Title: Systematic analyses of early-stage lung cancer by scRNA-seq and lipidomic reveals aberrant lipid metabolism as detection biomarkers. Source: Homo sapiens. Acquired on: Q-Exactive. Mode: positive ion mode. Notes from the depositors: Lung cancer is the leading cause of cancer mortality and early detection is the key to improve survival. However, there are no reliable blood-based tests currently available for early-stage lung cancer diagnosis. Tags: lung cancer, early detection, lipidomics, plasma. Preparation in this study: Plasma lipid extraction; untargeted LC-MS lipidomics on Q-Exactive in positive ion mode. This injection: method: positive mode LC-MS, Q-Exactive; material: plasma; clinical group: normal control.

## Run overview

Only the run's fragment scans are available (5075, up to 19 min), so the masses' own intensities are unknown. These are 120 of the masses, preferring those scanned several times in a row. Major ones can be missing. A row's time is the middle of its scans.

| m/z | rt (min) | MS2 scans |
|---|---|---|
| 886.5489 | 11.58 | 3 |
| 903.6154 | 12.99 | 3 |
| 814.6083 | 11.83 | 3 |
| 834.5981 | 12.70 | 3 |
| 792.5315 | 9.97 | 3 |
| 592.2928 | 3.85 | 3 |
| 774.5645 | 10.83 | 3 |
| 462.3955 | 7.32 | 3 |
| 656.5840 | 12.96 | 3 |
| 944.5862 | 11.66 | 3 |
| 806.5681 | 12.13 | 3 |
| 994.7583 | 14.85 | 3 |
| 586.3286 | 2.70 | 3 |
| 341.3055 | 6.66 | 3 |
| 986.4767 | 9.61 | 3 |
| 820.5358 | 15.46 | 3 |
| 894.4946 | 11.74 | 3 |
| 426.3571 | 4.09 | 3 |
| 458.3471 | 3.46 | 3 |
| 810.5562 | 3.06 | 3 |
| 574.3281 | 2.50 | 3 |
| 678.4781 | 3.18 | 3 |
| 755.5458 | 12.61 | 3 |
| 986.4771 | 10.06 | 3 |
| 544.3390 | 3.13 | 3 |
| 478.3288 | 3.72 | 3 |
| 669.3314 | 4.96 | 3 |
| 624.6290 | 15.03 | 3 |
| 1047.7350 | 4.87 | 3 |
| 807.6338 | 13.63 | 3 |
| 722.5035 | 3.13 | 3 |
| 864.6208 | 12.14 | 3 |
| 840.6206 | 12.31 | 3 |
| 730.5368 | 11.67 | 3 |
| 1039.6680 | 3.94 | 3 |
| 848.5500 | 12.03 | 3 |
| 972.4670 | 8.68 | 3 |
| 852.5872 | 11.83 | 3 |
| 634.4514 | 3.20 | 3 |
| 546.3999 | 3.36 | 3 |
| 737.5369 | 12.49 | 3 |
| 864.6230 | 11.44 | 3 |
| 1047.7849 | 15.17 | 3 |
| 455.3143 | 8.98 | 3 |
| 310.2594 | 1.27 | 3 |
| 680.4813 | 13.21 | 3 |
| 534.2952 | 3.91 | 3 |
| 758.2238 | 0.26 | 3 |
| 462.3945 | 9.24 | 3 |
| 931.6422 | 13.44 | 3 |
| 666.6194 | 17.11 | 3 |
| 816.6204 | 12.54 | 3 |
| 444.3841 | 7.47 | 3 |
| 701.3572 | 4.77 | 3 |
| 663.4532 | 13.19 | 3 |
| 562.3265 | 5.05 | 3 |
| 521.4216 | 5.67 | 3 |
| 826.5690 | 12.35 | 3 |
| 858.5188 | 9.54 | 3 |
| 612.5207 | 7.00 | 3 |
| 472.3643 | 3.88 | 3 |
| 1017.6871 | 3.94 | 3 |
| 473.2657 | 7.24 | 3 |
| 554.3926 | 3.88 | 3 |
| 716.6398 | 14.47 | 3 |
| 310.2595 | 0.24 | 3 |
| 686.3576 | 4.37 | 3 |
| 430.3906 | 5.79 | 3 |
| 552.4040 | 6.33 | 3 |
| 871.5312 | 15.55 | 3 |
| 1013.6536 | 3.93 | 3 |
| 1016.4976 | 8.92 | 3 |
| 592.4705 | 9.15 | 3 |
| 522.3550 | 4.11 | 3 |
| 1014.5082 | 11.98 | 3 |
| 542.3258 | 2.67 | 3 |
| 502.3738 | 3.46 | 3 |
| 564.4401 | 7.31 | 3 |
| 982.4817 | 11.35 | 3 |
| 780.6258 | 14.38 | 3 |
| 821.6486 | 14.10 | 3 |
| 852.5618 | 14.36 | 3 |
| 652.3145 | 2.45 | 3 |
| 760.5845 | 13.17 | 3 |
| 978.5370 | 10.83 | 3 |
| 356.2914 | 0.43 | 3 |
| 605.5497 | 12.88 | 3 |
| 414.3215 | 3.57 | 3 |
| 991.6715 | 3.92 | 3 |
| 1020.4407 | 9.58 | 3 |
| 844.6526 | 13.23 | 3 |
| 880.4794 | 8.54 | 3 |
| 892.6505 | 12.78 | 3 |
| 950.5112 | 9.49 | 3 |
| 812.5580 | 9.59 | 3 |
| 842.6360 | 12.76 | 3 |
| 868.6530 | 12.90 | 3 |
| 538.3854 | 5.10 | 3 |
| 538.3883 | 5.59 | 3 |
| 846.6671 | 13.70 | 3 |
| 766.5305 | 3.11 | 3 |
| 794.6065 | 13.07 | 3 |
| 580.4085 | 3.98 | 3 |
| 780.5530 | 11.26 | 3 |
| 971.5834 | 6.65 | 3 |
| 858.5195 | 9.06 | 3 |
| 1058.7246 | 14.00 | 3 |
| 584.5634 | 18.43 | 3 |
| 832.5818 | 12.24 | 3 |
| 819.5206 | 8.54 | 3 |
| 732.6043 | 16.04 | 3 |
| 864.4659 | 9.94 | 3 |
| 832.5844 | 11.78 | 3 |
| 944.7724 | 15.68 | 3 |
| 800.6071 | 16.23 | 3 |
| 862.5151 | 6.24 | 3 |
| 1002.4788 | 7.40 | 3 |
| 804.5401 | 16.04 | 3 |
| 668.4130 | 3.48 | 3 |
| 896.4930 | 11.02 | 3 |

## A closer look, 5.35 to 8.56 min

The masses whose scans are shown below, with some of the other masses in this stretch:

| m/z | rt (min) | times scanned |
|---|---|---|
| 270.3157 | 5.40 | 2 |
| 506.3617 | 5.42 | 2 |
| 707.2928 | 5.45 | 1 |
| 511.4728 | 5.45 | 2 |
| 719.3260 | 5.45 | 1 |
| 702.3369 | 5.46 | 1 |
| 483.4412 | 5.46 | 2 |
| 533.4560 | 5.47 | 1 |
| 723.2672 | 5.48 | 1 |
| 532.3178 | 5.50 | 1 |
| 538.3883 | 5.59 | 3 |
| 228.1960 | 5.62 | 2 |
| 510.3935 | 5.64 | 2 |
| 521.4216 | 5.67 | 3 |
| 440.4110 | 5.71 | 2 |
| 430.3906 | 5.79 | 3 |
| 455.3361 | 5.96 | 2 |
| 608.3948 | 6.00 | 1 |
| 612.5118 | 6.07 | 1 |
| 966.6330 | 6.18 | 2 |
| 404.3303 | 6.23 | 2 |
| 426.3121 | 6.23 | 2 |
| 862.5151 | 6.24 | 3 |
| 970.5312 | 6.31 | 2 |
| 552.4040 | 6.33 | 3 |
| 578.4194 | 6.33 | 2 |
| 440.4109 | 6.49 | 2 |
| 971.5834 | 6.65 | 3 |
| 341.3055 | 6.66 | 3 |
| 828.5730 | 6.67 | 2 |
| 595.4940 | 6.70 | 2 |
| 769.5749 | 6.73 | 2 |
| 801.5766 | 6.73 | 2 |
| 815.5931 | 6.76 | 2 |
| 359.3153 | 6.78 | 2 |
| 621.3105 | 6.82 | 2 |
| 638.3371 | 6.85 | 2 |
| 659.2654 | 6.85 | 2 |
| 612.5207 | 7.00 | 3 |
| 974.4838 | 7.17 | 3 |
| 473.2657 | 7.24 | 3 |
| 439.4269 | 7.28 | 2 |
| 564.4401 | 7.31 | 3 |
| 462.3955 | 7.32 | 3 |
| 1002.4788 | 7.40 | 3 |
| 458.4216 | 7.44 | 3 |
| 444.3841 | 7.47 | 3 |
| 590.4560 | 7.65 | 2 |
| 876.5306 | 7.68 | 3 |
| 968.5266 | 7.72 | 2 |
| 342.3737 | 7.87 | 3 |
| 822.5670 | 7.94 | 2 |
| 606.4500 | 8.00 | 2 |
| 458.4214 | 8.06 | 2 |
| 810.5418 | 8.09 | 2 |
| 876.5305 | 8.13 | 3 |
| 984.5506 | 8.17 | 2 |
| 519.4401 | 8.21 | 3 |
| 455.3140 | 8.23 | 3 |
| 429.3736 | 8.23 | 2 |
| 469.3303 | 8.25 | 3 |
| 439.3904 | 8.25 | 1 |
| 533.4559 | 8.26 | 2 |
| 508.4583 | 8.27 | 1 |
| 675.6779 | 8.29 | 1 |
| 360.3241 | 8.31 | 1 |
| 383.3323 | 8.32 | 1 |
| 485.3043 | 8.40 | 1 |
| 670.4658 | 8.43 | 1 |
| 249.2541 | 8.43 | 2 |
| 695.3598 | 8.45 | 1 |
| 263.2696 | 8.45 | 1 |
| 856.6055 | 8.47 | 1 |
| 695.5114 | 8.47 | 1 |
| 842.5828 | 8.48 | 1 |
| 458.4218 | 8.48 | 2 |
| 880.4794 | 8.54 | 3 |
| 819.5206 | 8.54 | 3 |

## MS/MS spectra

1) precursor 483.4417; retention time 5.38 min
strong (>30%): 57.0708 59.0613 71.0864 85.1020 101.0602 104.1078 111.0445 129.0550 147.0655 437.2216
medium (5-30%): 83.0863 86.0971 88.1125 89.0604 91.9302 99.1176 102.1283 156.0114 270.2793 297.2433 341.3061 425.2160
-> Likely formula C30H58O4 ([M+H]+, ion C30H59O4+). Confidence 0.91. Class: Fatty Acyls.
Peak formulas, by exact mass:
57.0708: C4H9+
71.0864: C5H11+
83.0863: C6H11+
85.1020: C6H13+
99.1176: C7H15+
101.0602: C5H9O2+
111.0445: C6H7O2+
129.0550: C6H9O3+
147.0655: C6H11O4+
297.2433: C18H33O3+
341.3061: C21H41O3+
Structure candidates for C30H58O4 [M+H]+, most likely first:
bis(10-methylundecyl) hexanedioate, CC(C)CCCCCCCCCOC(=O)CCCCC(=O)OCCCCCCCCCC(C)C: 9%
didodecyl hexanedioate, CCCCCCCCCCCCOC(=O)CCCCC(=O)OCCCCCCCCCCCC: 8%
bis(2-ethyldecyl) hexanedioate, CCCCCCCCC(CC)COC(=O)CCCCC(=O)OCC(CC)CCCCCCCC: 4%
bis(2-butyloctyl) hexanedioate, CCCCCCC(CCCC)COC(=O)CCCCC(=O)OCC(CCCC)CCCCCC: 3%
none of these: 76%

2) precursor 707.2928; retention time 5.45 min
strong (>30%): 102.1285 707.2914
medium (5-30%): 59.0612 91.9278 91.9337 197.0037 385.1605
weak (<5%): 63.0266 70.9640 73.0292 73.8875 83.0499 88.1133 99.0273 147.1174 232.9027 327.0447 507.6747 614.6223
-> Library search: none. Formula candidates: C37H47N4O6S2+ 0.20. By mass alone: 147.1174 C11H15+, 102.1285 C6H16N+, 88.1133 C5H14N+, 73.0292 C3H5O2+, 59.0612 C2H7N2+.

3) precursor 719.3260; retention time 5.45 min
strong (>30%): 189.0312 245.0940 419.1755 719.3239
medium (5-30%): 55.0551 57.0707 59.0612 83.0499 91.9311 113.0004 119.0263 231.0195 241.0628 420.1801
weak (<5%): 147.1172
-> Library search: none. No confident formula. By mass alone: 59.0612 C2H7N2+, 57.0707 C4H9+, 55.0551 C4H7+.

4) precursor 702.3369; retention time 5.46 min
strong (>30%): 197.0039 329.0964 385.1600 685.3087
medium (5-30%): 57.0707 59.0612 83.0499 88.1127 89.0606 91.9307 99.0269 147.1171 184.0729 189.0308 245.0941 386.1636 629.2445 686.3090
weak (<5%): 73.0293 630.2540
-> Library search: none. Formula candidates: C40H52N3O4S2+ 0.72; C39H48N3O9+ 0.14. If C40H52N3O4S2+: assigned product ions: 686.3090 C39H48N3O4S2+, 630.2540 C35H40N3O4S2+, 245.0941 C13H13N2O3+, 197.0039 C7H5N2O3S+, 189.0308 C9H5N2O3+, 147.1171 C11H15+, 99.0269 C5H7S+, 88.1127 C5H14N+, 83.0499 C5H7O+, 73.0293 C3H5O2+, 59.0612 C2H7N2+, 57.0707 C4H9+.

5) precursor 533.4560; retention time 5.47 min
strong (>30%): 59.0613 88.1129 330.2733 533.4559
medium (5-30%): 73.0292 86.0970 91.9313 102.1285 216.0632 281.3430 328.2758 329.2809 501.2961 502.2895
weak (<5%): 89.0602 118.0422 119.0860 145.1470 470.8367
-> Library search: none. No confident formula. By mass alone: 119.0860 C9H11+, 102.1285 C6H16N+, 89.0602 C4H9O2+, 88.1129 C5H14N+, 86.0970 C5H12N+, 73.0292 C3H5O2+, 59.0613 C2H7N2+.

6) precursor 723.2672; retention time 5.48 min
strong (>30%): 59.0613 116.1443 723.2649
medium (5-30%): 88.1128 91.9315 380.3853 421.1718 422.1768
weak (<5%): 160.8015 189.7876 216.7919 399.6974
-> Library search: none. No confident formula. By mass alone: 116.1443 C7H18N+, 88.1128 C5H14N+, 59.0613 C2H7N2+.

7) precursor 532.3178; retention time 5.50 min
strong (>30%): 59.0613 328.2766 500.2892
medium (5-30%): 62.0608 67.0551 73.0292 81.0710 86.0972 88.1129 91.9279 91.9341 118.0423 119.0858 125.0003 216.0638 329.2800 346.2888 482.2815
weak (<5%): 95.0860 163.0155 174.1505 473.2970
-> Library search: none. No confident formula. By mass alone: 88.1129 C5H14N+, 86.0972 C5H12N+, 81.0710 C6H9+, 73.0292 C3H5O2+, 67.0551 C5H7+, 62.0608 C2H8NO+, 59.0613 C2H7N2+. Possible markers: 86.0972 (leucine or isoleucine immonium).

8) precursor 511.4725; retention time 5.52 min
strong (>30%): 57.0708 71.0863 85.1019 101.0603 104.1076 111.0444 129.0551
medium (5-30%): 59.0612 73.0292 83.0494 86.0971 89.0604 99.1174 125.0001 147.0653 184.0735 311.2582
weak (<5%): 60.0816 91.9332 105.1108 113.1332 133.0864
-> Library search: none. No confident formula. By mass alone: 104.1076 C5H14NO+, 99.1174 C7H15+, 89.0604 C4H9O2+, 86.0971 C5H12N+, 85.1019 C6H13+, 73.0292 C3H5O2+, 71.0863 C5H11+, 59.0612 C2H7N2+, 57.0708 C4H9+. Possible markers: 104.1076 (choline).

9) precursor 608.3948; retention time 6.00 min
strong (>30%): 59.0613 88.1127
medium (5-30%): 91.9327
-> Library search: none. No confident formula. By mass alone: 88.1127 C5H14N+, 59.0613 C2H7N2+.

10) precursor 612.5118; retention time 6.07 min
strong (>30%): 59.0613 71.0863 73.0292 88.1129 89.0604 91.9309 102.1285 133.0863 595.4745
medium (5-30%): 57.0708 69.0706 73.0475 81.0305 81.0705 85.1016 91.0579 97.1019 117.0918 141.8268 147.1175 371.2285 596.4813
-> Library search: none. No confident formula. By mass alone: 147.1175 C11H15+, 102.1285 C6H16N+, 97.1019 C7H13+, 89.0604 C4H9O2+, 88.1129 C5H14N+, 85.1016 C6H13+, 81.0705 C6H9+, 73.0292 C3H5O2+, 71.0863 C5H11+, 69.0706 C5H9+, 59.0613 C2H7N2+, 57.0708 C4H9+. Possible markers: 89.0604 (polyethylene glycol unit).

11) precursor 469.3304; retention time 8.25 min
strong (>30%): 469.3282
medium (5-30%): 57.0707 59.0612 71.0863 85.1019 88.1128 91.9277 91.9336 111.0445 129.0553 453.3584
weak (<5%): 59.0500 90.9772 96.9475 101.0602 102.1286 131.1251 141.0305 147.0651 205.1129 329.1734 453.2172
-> Best ion formula, uncertain: C28H46NaO4+. Another ion of the same compound would help confirm this. Confidence 0.76.
Peak formulas, by exact mass:
57.0707: C4H9+
59.0500: C3H7O+
71.0863: C5H11+
85.1019: C6H13+
101.0602: C5H9O2+
111.0445: C6H7O2+
129.0553: C6H9O3+
147.0651: C6H11O4+
329.1734: C18H26NaO4+
469.3282: precursor

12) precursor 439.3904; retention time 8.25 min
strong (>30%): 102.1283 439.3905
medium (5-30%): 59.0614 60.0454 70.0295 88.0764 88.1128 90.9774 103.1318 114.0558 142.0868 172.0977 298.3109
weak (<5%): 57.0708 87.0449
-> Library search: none. Formula candidates: C26H51N2O3+ 0.58. If right, neutral C26H50N2O3, [M+H]+. If C26H51N2O3+: fragment formulas: 298.3109 C19H40NO+, 172.0977 C8H14NO3+, 142.0868 C7H12NO2+, 114.0558 C5H8NO2+, 102.1283 C6H16N+, 88.1128 C5H14N+, 88.0764 C4H10NO+, 87.0449 C4H7O2+, 70.0295 C3H4NO+, 60.0454 C2H6NO+, 59.0614 C2H7N2+, 57.0708 C4H9+.

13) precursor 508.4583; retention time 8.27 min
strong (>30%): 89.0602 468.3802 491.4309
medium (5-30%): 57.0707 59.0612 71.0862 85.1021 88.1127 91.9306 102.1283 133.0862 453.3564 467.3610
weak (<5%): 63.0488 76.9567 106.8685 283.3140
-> Best ion formula, uncertain: C28H62NO6+. Much of the strong signal is not assigned to this ion.

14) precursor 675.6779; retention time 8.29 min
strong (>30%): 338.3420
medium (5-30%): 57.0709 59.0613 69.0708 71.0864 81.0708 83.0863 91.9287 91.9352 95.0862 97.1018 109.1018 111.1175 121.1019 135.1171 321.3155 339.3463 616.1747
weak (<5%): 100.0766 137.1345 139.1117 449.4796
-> The ion is C44H87N2O2+. A better scan would help confirm this. Confidence 0.95.
Peak formulas, by exact mass:
57.0709: C4H9+
59.0613: C2H7N2+
69.0708: C5H9+
71.0864: C5H11+
81.0708: C6H9+
83.0863: C6H11+
95.0862: C7H11+
97.1018: C7H13+
100.0766: C5H10NO+
109.1018: C8H13+
111.1175: C8H15+
121.1019: C9H13+
135.1171: C10H15+
137.1345: C10H17+
139.1117: C9H15O+
321.3155: C22H41O+
338.3420: C22H44NO+

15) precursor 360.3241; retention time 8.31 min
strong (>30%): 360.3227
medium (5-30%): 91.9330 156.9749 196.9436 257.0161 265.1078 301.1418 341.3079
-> The ion is C22H43NNaO+. Another ion of the same compound would help confirm this.

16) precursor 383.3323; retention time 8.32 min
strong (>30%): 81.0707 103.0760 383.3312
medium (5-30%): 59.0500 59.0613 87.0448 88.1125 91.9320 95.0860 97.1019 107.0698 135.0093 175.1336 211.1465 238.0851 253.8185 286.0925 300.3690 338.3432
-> The ion is C27H43O+. A better scan would help confirm this.

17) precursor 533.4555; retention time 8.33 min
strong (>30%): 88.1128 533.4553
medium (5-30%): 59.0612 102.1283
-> The ion is C32H62NaO4+. Another ion of the same compound would help confirm this. Much of the strong signal is not assigned to this ion.

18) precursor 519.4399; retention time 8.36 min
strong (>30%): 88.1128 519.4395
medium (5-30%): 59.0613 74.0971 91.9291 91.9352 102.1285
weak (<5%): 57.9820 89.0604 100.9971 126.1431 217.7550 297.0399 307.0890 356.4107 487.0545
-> The ion is C31H60NaO4+. Another ion of the same compound would help confirm this. Much of the strong signal is not assigned to this ion.

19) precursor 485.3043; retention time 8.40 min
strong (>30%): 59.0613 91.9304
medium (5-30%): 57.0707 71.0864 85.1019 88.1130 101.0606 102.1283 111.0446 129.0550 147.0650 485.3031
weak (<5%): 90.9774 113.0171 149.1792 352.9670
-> Best ion formula, uncertain: C28H46KO4+. Another ion of the same compound would help confirm this. Much of the strong signal is not assigned to this ion.

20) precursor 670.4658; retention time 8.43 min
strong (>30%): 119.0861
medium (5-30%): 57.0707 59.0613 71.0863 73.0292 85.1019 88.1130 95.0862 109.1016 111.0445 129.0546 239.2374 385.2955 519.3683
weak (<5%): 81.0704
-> Likely formula C40H60O7 ([M+NH4]+, ion C40H64NO7+). Confidence 0.80.
Peak formulas, by exact mass:
57.0707: C4H9+
71.0863: C5H11+
73.0292: C3H5O2+
81.0704: C6H9+
85.1019: C6H13+
95.0862: C7H11+
109.1016: C8H13+
111.0445: C6H7O2+
119.0861: C9H11+
129.0546: C6H9O3+
239.2374: C16H31O+
385.2955: C22H41O5+
519.3683: C31H51O6+

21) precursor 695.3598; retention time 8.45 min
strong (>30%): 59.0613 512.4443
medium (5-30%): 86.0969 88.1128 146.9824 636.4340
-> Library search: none. No confident formula. By mass alone: 88.1128 C5H14N+, 86.0969 C5H12N+, 59.0613 C2H7N2+. Possible markers: 86.0969 (leucine or isoleucine immonium).

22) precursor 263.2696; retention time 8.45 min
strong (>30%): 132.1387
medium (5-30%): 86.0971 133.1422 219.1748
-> Best ion formula, uncertain: C14H35N2O2+. Confidence 0.78.
Peak formulas, by exact mass:
86.0971: C5H12N+
132.1387: C7H18NO+

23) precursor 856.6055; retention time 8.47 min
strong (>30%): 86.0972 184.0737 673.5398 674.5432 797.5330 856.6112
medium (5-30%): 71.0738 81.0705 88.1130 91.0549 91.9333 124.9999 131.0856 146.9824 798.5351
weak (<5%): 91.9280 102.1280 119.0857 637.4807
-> Best ion formula, uncertain: C45H88NNaO10P+. Confidence 0.82. Class: Glycerophospholipids. Another ion of the same compound would help confirm this.
Peak formulas, by exact mass:
81.0705: C6H9+
86.0972: C5H12N+
88.1130: C5H14N+
91.0549: C7H7+
102.1280: C6H16N+
119.0857: C9H11+
131.0856: C10H11+
146.9824: C2H5NaO4P+
637.4807: C34H70O8P+
797.5330: C42H79NaO10P+ (C3H9N lost)
856.6112: precursor

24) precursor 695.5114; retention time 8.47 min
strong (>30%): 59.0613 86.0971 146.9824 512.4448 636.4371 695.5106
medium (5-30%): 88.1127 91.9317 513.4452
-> Likely formula C37H73N2O6P ([M+Na]+, ion C37H73N2NaO6P+). Confidence 0.79.
Peak formulas, by exact mass:
59.0613: C2H7N2+
86.0971: C5H12N+
88.1127: C5H14N+
146.9824: C2H5NaO4P+
636.4371: C34H64NNaO6P+ (C3H9N lost)
695.5106: precursor

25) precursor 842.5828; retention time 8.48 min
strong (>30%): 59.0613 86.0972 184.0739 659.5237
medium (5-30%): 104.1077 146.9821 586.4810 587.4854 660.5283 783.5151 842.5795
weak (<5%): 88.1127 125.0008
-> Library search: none. No confident formula. By mass alone: 104.1077 C5H14NO+, 86.0972 C5H12N+, 59.0613 C2H7N2+.

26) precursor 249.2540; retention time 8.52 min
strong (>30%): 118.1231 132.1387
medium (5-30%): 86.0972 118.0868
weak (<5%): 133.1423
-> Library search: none. No confident formula. By mass alone: 132.1387 C7H18NO+, 118.1231 C6H16NO+.

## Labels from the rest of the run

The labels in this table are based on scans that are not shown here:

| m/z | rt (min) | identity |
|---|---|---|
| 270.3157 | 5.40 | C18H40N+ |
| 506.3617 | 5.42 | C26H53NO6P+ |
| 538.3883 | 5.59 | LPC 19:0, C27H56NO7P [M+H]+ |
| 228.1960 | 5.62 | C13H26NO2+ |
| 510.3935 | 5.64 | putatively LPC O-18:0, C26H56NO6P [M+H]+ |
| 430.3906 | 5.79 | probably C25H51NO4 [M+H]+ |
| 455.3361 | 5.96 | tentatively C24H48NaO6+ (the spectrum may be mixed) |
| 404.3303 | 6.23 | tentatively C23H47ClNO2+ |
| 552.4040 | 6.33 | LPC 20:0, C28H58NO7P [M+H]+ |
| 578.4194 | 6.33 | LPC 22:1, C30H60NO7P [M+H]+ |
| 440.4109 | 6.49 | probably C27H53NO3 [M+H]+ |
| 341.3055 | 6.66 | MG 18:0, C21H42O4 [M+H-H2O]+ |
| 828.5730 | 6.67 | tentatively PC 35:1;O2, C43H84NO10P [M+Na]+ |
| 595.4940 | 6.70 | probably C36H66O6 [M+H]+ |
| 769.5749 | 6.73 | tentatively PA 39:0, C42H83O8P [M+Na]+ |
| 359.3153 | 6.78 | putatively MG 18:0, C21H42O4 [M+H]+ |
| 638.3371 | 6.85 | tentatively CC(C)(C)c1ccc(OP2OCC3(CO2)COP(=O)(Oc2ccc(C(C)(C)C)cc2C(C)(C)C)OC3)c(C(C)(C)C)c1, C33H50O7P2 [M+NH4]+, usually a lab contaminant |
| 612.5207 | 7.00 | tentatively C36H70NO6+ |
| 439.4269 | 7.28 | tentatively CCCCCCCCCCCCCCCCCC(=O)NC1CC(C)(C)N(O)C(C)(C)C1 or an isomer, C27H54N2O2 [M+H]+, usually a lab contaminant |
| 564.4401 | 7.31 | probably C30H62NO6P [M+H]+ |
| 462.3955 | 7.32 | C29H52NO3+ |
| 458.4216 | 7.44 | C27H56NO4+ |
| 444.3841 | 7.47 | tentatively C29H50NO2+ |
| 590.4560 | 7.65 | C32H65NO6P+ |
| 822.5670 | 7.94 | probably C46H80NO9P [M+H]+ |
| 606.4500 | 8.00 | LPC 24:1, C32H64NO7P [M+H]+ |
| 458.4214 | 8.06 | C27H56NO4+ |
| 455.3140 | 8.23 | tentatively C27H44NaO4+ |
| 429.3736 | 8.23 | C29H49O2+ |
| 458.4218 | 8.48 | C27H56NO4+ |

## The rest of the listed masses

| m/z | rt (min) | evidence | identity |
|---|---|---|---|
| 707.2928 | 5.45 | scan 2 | no label |
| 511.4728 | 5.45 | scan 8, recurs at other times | no label (perhaps background, or a peak's tail) |
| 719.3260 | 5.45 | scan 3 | no label |
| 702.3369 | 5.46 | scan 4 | no label |
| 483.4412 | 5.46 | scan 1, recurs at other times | probably C30H58O4 [M+H]+ (perhaps background, or a peak's tail) |
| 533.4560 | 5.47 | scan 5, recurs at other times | no label (perhaps background, or a peak's tail) |
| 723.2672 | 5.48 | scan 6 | no label |
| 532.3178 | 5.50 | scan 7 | no label |
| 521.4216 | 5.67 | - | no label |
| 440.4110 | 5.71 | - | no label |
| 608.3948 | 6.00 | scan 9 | no label |
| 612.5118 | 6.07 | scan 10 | no label |
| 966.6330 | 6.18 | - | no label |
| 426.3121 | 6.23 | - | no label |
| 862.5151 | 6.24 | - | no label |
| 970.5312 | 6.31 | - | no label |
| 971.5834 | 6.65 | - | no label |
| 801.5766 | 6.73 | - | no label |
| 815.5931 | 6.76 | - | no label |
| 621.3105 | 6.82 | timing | probably [M+H]+ of the molecule that gives 638.3371 (C33H50O7P2), usually a lab contaminant |
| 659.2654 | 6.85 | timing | probably [M+K]+ of the molecule that gives 638.3371 (C33H50O7P2), usually a lab contaminant |
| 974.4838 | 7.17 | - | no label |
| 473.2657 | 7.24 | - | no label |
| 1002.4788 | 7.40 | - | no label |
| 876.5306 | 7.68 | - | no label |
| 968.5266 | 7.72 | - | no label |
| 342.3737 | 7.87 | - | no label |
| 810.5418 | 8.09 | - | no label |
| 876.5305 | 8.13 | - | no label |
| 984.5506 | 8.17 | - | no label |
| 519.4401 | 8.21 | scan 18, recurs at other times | probably C31H60NaO4+ (the spectrum may be mixed) (perhaps background, or a peak's tail) |
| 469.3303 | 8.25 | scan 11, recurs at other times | tentatively C28H46NaO4+ (perhaps background, or a peak's tail) |
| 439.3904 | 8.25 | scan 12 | no label |
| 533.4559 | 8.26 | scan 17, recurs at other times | probably C32H62NaO4+ (the spectrum may be mixed) (perhaps background, or a peak's tail) |
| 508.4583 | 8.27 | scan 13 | tentatively C28H62NO6+ (the spectrum may be mixed) |
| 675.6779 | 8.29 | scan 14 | probably C44H87N2O2+ |
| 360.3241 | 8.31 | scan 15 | probably C22H43NNaO+ |
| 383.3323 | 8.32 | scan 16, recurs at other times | probably C27H43O+ (perhaps background, or a peak's tail) |
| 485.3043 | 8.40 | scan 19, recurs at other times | tentatively C28H46KO4+ (the spectrum may be mixed) (perhaps background, or a peak's tail) |
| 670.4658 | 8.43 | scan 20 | probably C40H60O7 [M+NH4]+ |
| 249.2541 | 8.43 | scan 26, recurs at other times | no label (perhaps background, or a peak's tail) |
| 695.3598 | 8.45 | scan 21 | no label |
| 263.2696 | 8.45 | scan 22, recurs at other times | tentatively C14H35N2O2+ (perhaps background, or a peak's tail) |
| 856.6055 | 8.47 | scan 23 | tentatively C45H88NNaO10P+ |
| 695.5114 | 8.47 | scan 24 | probably C37H73N2O6P [M+Na]+ |
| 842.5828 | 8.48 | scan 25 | no label |
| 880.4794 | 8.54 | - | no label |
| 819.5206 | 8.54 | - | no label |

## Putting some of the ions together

- At 6.85 min, 3 masses probably come from one molecule, tentatively CC(C)(C)c1ccc(OP2OCC3(CO2)COP(=O)(Oc2ccc(C(C)(C)C)cc2C(C)(C)C)OC3)c(C(C)(C)C)c1 (C33H50O7P2), usually a lab contaminant: 638.3371 [M+NH4]+, 621.3105 [M+H]+ and 659.2654 [M+K]+.